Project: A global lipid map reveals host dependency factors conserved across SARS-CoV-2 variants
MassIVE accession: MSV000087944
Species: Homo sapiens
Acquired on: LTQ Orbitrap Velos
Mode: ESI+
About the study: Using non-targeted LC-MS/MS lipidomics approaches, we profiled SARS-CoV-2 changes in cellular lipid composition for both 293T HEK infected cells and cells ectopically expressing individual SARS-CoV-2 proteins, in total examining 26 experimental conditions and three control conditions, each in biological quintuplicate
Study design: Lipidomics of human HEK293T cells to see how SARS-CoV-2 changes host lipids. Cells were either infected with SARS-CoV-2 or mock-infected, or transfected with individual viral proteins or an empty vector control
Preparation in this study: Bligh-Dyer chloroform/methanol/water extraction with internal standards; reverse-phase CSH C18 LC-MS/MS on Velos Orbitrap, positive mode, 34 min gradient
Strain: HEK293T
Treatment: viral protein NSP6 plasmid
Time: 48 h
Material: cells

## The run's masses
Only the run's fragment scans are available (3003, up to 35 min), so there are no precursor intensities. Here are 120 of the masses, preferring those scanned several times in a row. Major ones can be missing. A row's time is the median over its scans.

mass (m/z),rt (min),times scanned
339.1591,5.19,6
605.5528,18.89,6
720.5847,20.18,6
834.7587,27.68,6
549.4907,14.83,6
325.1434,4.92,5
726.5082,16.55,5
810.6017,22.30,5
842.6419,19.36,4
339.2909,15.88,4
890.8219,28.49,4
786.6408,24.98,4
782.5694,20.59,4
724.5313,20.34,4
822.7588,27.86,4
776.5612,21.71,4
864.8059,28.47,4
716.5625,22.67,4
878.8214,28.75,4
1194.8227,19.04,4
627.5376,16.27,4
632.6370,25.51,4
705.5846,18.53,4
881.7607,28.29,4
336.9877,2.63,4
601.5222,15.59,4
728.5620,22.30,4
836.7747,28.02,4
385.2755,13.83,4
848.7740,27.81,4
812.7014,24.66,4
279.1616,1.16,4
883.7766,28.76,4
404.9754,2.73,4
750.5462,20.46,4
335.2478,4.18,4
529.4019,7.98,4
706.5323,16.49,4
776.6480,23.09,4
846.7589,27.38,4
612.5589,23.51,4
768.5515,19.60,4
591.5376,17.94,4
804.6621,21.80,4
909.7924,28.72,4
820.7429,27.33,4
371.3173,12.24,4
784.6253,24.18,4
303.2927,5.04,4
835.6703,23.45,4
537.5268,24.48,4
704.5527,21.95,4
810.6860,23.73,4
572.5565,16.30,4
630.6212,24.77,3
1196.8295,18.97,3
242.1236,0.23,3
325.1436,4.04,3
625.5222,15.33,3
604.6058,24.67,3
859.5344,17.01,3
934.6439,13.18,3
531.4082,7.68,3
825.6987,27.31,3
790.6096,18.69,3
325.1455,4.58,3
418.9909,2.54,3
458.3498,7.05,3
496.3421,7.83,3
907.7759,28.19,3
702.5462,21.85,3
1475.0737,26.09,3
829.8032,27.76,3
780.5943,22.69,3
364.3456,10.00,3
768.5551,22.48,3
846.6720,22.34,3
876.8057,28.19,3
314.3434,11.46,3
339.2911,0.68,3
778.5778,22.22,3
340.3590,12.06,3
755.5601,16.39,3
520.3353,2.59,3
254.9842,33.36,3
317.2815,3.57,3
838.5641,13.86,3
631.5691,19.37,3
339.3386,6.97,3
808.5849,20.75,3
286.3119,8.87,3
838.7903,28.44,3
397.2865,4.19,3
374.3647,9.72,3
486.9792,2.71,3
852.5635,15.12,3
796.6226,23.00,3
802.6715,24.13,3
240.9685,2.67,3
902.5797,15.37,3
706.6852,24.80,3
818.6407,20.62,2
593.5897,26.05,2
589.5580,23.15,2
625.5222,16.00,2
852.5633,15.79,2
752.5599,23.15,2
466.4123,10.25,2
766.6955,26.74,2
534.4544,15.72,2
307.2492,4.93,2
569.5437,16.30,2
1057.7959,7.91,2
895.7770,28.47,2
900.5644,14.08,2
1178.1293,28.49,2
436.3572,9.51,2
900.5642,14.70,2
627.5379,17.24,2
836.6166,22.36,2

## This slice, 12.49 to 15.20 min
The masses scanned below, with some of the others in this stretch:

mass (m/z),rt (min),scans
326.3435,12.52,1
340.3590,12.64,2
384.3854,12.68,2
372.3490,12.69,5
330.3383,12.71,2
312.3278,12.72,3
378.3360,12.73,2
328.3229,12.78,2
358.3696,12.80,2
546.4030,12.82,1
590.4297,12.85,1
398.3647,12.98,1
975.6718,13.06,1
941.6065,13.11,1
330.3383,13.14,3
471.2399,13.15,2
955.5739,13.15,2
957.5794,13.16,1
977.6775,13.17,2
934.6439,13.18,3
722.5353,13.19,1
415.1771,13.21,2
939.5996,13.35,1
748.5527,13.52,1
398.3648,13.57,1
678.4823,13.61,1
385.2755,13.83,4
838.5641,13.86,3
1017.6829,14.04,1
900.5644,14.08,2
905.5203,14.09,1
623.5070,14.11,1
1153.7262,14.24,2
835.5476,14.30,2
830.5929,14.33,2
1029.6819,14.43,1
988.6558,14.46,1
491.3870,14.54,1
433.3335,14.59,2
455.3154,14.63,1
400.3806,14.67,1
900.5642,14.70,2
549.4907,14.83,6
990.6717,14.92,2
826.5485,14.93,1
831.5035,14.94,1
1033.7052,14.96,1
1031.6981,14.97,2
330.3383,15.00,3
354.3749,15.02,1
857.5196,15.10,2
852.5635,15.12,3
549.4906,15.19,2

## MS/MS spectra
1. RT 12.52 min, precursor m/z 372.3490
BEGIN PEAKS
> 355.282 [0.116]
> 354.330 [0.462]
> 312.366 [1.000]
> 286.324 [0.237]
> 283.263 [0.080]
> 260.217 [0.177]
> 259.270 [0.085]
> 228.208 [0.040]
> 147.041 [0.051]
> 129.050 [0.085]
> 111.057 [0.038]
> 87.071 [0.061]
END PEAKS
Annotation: Best ion formula, uncertain: C22H46NO3+. Much of the strong signal is not assigned to this ion.

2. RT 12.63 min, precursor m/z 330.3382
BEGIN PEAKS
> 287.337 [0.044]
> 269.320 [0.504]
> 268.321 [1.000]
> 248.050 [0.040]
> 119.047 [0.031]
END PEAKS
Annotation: Best ion formula, uncertain: C20H44NO2+. A better scan would help confirm this.

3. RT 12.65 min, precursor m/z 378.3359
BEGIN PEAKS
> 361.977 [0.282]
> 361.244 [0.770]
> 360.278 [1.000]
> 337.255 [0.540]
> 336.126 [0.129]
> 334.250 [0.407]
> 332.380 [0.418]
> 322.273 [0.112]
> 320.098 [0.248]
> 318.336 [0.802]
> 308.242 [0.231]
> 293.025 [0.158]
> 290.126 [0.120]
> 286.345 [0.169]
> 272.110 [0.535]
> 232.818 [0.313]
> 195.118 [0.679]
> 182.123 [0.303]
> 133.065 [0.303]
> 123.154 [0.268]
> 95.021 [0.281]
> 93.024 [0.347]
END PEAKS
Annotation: Best ion formula, uncertain: C22H45NNaO2+. This ion alone may not settle the call. Much of the strong signal is not assigned to this ion.

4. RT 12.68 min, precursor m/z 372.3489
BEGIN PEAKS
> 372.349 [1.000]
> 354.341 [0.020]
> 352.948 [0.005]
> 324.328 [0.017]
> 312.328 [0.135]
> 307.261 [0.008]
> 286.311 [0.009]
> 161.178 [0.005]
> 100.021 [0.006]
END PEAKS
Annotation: C22H46NO3+; most likely C22H45NO3 as [M+H]+. No structure assigned. Confidence 0.97.
Annotated peaks:
372.349 precursor
324.328 C21H42NO+
312.328 C20H42NO+
286.311 C18H40NO+

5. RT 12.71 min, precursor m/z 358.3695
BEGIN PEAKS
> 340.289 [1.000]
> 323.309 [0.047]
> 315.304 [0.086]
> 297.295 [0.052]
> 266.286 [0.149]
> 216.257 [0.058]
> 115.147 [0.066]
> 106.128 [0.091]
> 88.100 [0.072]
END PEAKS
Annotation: Best ion formula, uncertain: C22H48NO2+. Much of the strong signal is not assigned to this ion.

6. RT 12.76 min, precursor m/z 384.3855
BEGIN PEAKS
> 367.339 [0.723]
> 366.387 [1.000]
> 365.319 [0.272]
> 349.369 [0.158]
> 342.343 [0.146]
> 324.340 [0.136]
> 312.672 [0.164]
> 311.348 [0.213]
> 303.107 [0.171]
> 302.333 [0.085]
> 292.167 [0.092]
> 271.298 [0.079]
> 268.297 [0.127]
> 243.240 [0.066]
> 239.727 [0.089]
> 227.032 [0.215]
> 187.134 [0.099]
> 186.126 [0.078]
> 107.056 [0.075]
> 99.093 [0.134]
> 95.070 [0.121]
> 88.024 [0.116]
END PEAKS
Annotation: Best ion formula, uncertain: C24H50NO2+. Much of the strong signal is not assigned to this ion.

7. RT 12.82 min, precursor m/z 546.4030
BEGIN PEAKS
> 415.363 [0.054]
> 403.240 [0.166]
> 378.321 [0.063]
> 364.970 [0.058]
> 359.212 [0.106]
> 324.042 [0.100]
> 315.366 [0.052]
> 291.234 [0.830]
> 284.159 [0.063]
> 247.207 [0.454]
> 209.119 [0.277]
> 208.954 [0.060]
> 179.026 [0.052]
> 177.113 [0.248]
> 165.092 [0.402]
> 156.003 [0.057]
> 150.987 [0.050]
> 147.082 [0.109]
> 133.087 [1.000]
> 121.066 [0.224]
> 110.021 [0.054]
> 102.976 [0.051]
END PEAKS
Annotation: [M+NH4]+ of C29H52O8; a weak lead is CCCCCCCCCc1ccc(OCCOCCOCCOCCOCCOCCOCCO)cc1 or something close to it. Confidence 0.51.
Annotated peaks:
291.234 C19H31O2+
247.207 C17H27O+
209.119 C12H17O3+
165.092 C10H13O2+
147.082 C10H11O+
121.066 C8H9O+
Chance of each structure for C29H52O8 [M+NH4]+:
CCCCCCCCCc1ccc(OCCOCCOCCOCCOCCOCCOCCO)cc1 0.21
CCCCCCC(C)(C)c1ccc(OCCOCCOCCOCCOCCOCCOCCO)cc1 0.17
none of these 0.62

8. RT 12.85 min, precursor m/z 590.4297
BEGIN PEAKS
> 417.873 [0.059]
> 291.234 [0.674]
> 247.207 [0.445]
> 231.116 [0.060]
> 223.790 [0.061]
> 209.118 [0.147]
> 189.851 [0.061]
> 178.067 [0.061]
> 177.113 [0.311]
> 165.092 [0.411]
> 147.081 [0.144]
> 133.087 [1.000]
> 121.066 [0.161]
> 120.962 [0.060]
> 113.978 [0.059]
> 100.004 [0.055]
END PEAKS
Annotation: [M+NH4]+ of C31H56O9; a weak lead is CCCCCCCCCc1ccc(OCCOCCOCCOCCOCCOCCOCCOCCO)cc1 or something close to it. Confidence 0.52.
Annotated peaks:
291.234 C19H31O2+
247.207 C17H27O+
209.118 C12H17O3+
178.067 C13H8N+
165.092 C10H13O2+
147.081 C10H11O+
121.066 C8H9O+
Chance of each structure for C31H56O9 [M+NH4]+:
CCCCCCCCCc1ccc(OCCOCCOCCOCCOCCOCCOCCOCCO)cc1 0.34
CCC(C)CCC(CC)c1ccc(OCCOCCOCCOCCOCCOCCOCCOCCO)cc1 0.04
CCCCCCC(C)(C)c1ccc(OCCOCCOCCOCCOCCOCCOCCOCCO)cc1 0.04
CCCCC(CCCC)c1ccc(OCCOCCOCCOCCOCCOCCOCCOCCO)cc1 0.03
none of these 0.55

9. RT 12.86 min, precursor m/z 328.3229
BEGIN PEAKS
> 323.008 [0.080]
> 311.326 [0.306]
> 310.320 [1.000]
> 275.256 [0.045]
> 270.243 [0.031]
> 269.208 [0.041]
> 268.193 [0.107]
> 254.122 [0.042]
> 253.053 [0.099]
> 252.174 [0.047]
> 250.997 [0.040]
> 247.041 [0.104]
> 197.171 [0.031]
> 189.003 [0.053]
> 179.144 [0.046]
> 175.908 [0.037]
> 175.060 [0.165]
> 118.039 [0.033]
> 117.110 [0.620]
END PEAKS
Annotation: Best ion formula, uncertain: C20H42NO2+. Much of the strong signal is not assigned to this ion.

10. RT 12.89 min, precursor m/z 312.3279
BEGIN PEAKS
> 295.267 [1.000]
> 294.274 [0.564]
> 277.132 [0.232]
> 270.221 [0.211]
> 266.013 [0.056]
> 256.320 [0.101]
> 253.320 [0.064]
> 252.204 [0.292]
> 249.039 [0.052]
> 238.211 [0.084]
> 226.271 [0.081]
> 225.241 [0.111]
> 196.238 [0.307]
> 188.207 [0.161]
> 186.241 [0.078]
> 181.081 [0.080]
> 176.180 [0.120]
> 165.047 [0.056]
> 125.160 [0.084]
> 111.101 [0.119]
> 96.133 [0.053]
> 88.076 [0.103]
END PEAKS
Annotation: Best ion formula, uncertain: C20H42NO+. A better scan would help confirm this. Much of the strong signal is not assigned to this ion.

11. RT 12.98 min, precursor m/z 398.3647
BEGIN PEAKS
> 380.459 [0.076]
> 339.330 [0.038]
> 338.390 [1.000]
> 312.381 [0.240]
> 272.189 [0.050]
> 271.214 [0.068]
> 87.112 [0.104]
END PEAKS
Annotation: Best ion formula, uncertain: C24H48NO3+. A better scan would help confirm this. Much of the strong signal is not assigned to this ion.

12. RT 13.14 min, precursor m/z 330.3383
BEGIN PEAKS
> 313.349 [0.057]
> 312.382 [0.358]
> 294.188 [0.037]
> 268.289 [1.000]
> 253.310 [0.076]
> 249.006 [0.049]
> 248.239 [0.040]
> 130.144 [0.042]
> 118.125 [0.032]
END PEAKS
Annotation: Composition C20H44NO2+; not identified further. A better scan would help confirm this. Much of the strong signal is not assigned to this ion.

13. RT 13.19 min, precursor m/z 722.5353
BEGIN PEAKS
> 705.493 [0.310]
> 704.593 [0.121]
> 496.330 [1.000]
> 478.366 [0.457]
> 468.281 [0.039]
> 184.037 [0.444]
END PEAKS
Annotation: Best ion formula, uncertain: C38H77NO9P+. A better scan would help confirm this.

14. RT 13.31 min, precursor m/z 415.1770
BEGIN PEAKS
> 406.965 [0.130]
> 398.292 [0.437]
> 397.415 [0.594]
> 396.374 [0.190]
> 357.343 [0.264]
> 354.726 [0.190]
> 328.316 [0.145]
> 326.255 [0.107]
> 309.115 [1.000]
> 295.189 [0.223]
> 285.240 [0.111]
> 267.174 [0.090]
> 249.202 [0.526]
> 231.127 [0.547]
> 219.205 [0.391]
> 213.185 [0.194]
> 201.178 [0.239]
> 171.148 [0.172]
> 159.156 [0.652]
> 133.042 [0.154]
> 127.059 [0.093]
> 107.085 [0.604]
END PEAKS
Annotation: Best ion formula, uncertain: C23H27O7+. Much of the strong signal is not assigned to this ion.

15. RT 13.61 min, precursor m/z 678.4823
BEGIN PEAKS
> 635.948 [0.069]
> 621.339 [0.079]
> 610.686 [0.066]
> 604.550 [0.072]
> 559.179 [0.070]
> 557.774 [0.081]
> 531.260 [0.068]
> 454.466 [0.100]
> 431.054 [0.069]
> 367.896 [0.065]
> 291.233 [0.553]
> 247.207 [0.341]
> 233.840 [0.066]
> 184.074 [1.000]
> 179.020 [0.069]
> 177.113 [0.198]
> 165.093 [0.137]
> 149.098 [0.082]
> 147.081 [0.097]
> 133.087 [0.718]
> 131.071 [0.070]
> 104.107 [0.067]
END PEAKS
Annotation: Low-mass fragments fit 165.093 C10H13O2+, 133.087 C6H13O3+, 131.071 C6H11O3+. Commonly read as 133.087 (polyethylene glycol unit), though other structures fit.

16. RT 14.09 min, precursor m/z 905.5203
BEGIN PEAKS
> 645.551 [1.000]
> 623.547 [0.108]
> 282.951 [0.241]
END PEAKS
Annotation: Likely the lipid PI 38:6 (C47H79O13P, [M+Na]+). A better scan would help confirm this. Confidence 0.82.
Annotated peaks:
645.551 C41H73O5+
282.951 C6H4O11P+

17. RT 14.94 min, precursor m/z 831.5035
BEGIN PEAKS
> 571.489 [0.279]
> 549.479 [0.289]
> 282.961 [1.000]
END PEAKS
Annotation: Best ion formula, uncertain: C41H77NaO13P+. A better scan would help confirm this.

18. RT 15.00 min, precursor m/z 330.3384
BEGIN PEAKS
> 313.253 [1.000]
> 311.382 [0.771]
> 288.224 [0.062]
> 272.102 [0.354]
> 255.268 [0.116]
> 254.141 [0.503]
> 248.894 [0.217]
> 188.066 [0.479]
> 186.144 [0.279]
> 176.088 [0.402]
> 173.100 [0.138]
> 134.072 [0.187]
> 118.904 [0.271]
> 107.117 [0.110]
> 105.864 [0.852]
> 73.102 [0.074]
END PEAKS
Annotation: Best ion formula, uncertain: C20H44NO2+. Much of the strong signal is not assigned to this ion.

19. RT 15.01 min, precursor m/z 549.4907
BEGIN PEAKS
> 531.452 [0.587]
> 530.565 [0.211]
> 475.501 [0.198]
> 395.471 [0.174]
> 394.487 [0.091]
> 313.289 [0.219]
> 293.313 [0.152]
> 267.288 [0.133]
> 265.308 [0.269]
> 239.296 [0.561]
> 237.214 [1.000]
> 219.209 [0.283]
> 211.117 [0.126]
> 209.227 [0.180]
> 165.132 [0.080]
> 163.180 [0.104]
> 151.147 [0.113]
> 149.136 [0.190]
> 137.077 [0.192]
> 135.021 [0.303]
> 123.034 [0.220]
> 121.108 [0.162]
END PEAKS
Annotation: Composition C35H65O4+; not identified further. A better scan would help confirm this. Much of the strong signal is not assigned to this ion.

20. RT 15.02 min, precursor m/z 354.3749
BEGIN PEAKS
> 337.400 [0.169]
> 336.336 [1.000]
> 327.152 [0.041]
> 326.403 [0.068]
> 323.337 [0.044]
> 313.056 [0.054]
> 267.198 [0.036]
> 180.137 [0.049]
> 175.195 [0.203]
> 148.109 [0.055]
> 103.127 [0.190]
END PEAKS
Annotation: Best ion formula, uncertain: C23H48NO+. A better scan would help confirm this.

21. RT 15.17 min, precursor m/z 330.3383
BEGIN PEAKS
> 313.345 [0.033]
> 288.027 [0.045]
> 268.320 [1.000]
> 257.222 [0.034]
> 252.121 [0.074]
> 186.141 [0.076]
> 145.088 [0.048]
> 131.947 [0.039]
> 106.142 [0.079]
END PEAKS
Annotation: Best ion formula, uncertain: C20H44NO2+.

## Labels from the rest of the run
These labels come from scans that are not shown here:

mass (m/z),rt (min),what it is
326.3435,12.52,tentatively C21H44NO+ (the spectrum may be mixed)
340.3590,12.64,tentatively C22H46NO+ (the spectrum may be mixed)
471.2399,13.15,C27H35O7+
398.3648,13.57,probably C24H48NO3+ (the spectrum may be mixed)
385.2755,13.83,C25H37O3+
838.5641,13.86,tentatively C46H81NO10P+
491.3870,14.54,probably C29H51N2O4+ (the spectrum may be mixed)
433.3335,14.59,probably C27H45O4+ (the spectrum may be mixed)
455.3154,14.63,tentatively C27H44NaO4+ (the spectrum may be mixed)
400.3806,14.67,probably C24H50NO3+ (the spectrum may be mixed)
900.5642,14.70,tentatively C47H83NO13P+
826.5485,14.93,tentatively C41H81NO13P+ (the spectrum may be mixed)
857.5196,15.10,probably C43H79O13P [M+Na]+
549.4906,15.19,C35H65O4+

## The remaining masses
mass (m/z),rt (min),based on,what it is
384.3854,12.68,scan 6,tentatively C24H50NO2+ (the spectrum may be mixed)
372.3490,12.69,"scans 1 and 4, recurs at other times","probably C22H45NO3 [M+H]+ (perhaps background, or a peak's tail)"
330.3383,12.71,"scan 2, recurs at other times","tentatively C20H44NO2+ (perhaps background, or a peak's tail)"
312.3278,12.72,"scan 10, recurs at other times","tentatively C20H42NO+ (the spectrum may be mixed) (perhaps background, or a peak's tail)"
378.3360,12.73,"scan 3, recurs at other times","tentatively C22H45NNaO2+ (the spectrum may be mixed) (perhaps background, or a peak's tail)"
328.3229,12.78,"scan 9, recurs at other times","tentatively C20H42NO2+ (the spectrum may be mixed) (perhaps background, or a peak's tail)"
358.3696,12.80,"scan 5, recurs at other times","tentatively C22H48NO2+ (the spectrum may be mixed) (perhaps background, or a peak's tail)"
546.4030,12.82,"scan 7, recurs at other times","tentatively CCCCCCCCCc1ccc(OCCOCCOCCOCCOCCOCCOCCO)cc1 or an isomer, C29H52O8 [M+NH4]+, usually a lab contaminant (perhaps background, or a peak's tail)"
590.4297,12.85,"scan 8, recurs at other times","tentatively CCCCCCCCCc1ccc(OCCOCCOCCOCCOCCOCCOCCOCCO)cc1 or an isomer, C31H56O9 [M+NH4]+, usually a lab contaminant (perhaps background, or a peak's tail)"
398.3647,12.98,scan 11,tentatively C24H48NO3+ (the spectrum may be mixed)
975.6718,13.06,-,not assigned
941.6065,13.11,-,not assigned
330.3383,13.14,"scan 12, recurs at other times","probably C20H44NO2+ (the spectrum may be mixed) (perhaps background, or a peak's tail)"
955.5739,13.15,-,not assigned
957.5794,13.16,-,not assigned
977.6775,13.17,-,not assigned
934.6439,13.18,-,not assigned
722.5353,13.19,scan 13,tentatively C38H77NO9P+
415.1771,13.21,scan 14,tentatively C23H27O7+ (the spectrum may be mixed)
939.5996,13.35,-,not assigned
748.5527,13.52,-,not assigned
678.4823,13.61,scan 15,not assigned
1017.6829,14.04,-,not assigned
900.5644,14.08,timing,probably [M+NH4]+ of the molecule that gives 905.5203 (likely PI 38:6)
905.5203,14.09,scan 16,"likely PI 38:6, C47H79O13P [M+Na]+"
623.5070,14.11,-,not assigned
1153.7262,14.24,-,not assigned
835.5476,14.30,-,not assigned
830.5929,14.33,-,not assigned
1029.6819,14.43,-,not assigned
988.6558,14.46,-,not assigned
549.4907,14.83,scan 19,probably C35H65O4+ (the spectrum may be mixed)
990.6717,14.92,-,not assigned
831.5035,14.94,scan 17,tentatively C41H77NaO13P+
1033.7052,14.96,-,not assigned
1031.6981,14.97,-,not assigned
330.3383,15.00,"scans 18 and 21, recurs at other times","tentatively C20H44NO2+ (the spectrum may be mixed) (perhaps background, or a peak's tail)"
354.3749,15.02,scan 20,tentatively C23H48NO+
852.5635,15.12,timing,probably [M+NH4]+ of the molecule that gives 857.5196 (C43H79O13P)

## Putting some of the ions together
- At 14.09 min, 2 masses probably come from one molecule, likely PI 38:6 (C47H79O13P): 905.5203 [M+Na]+ and 900.5644 [M+NH4]+.
- At 15.10 min, 2 masses probably come from one molecule, C43H79O13P: 857.5196 [M+Na]+ and 852.5635 [M+NH4]+.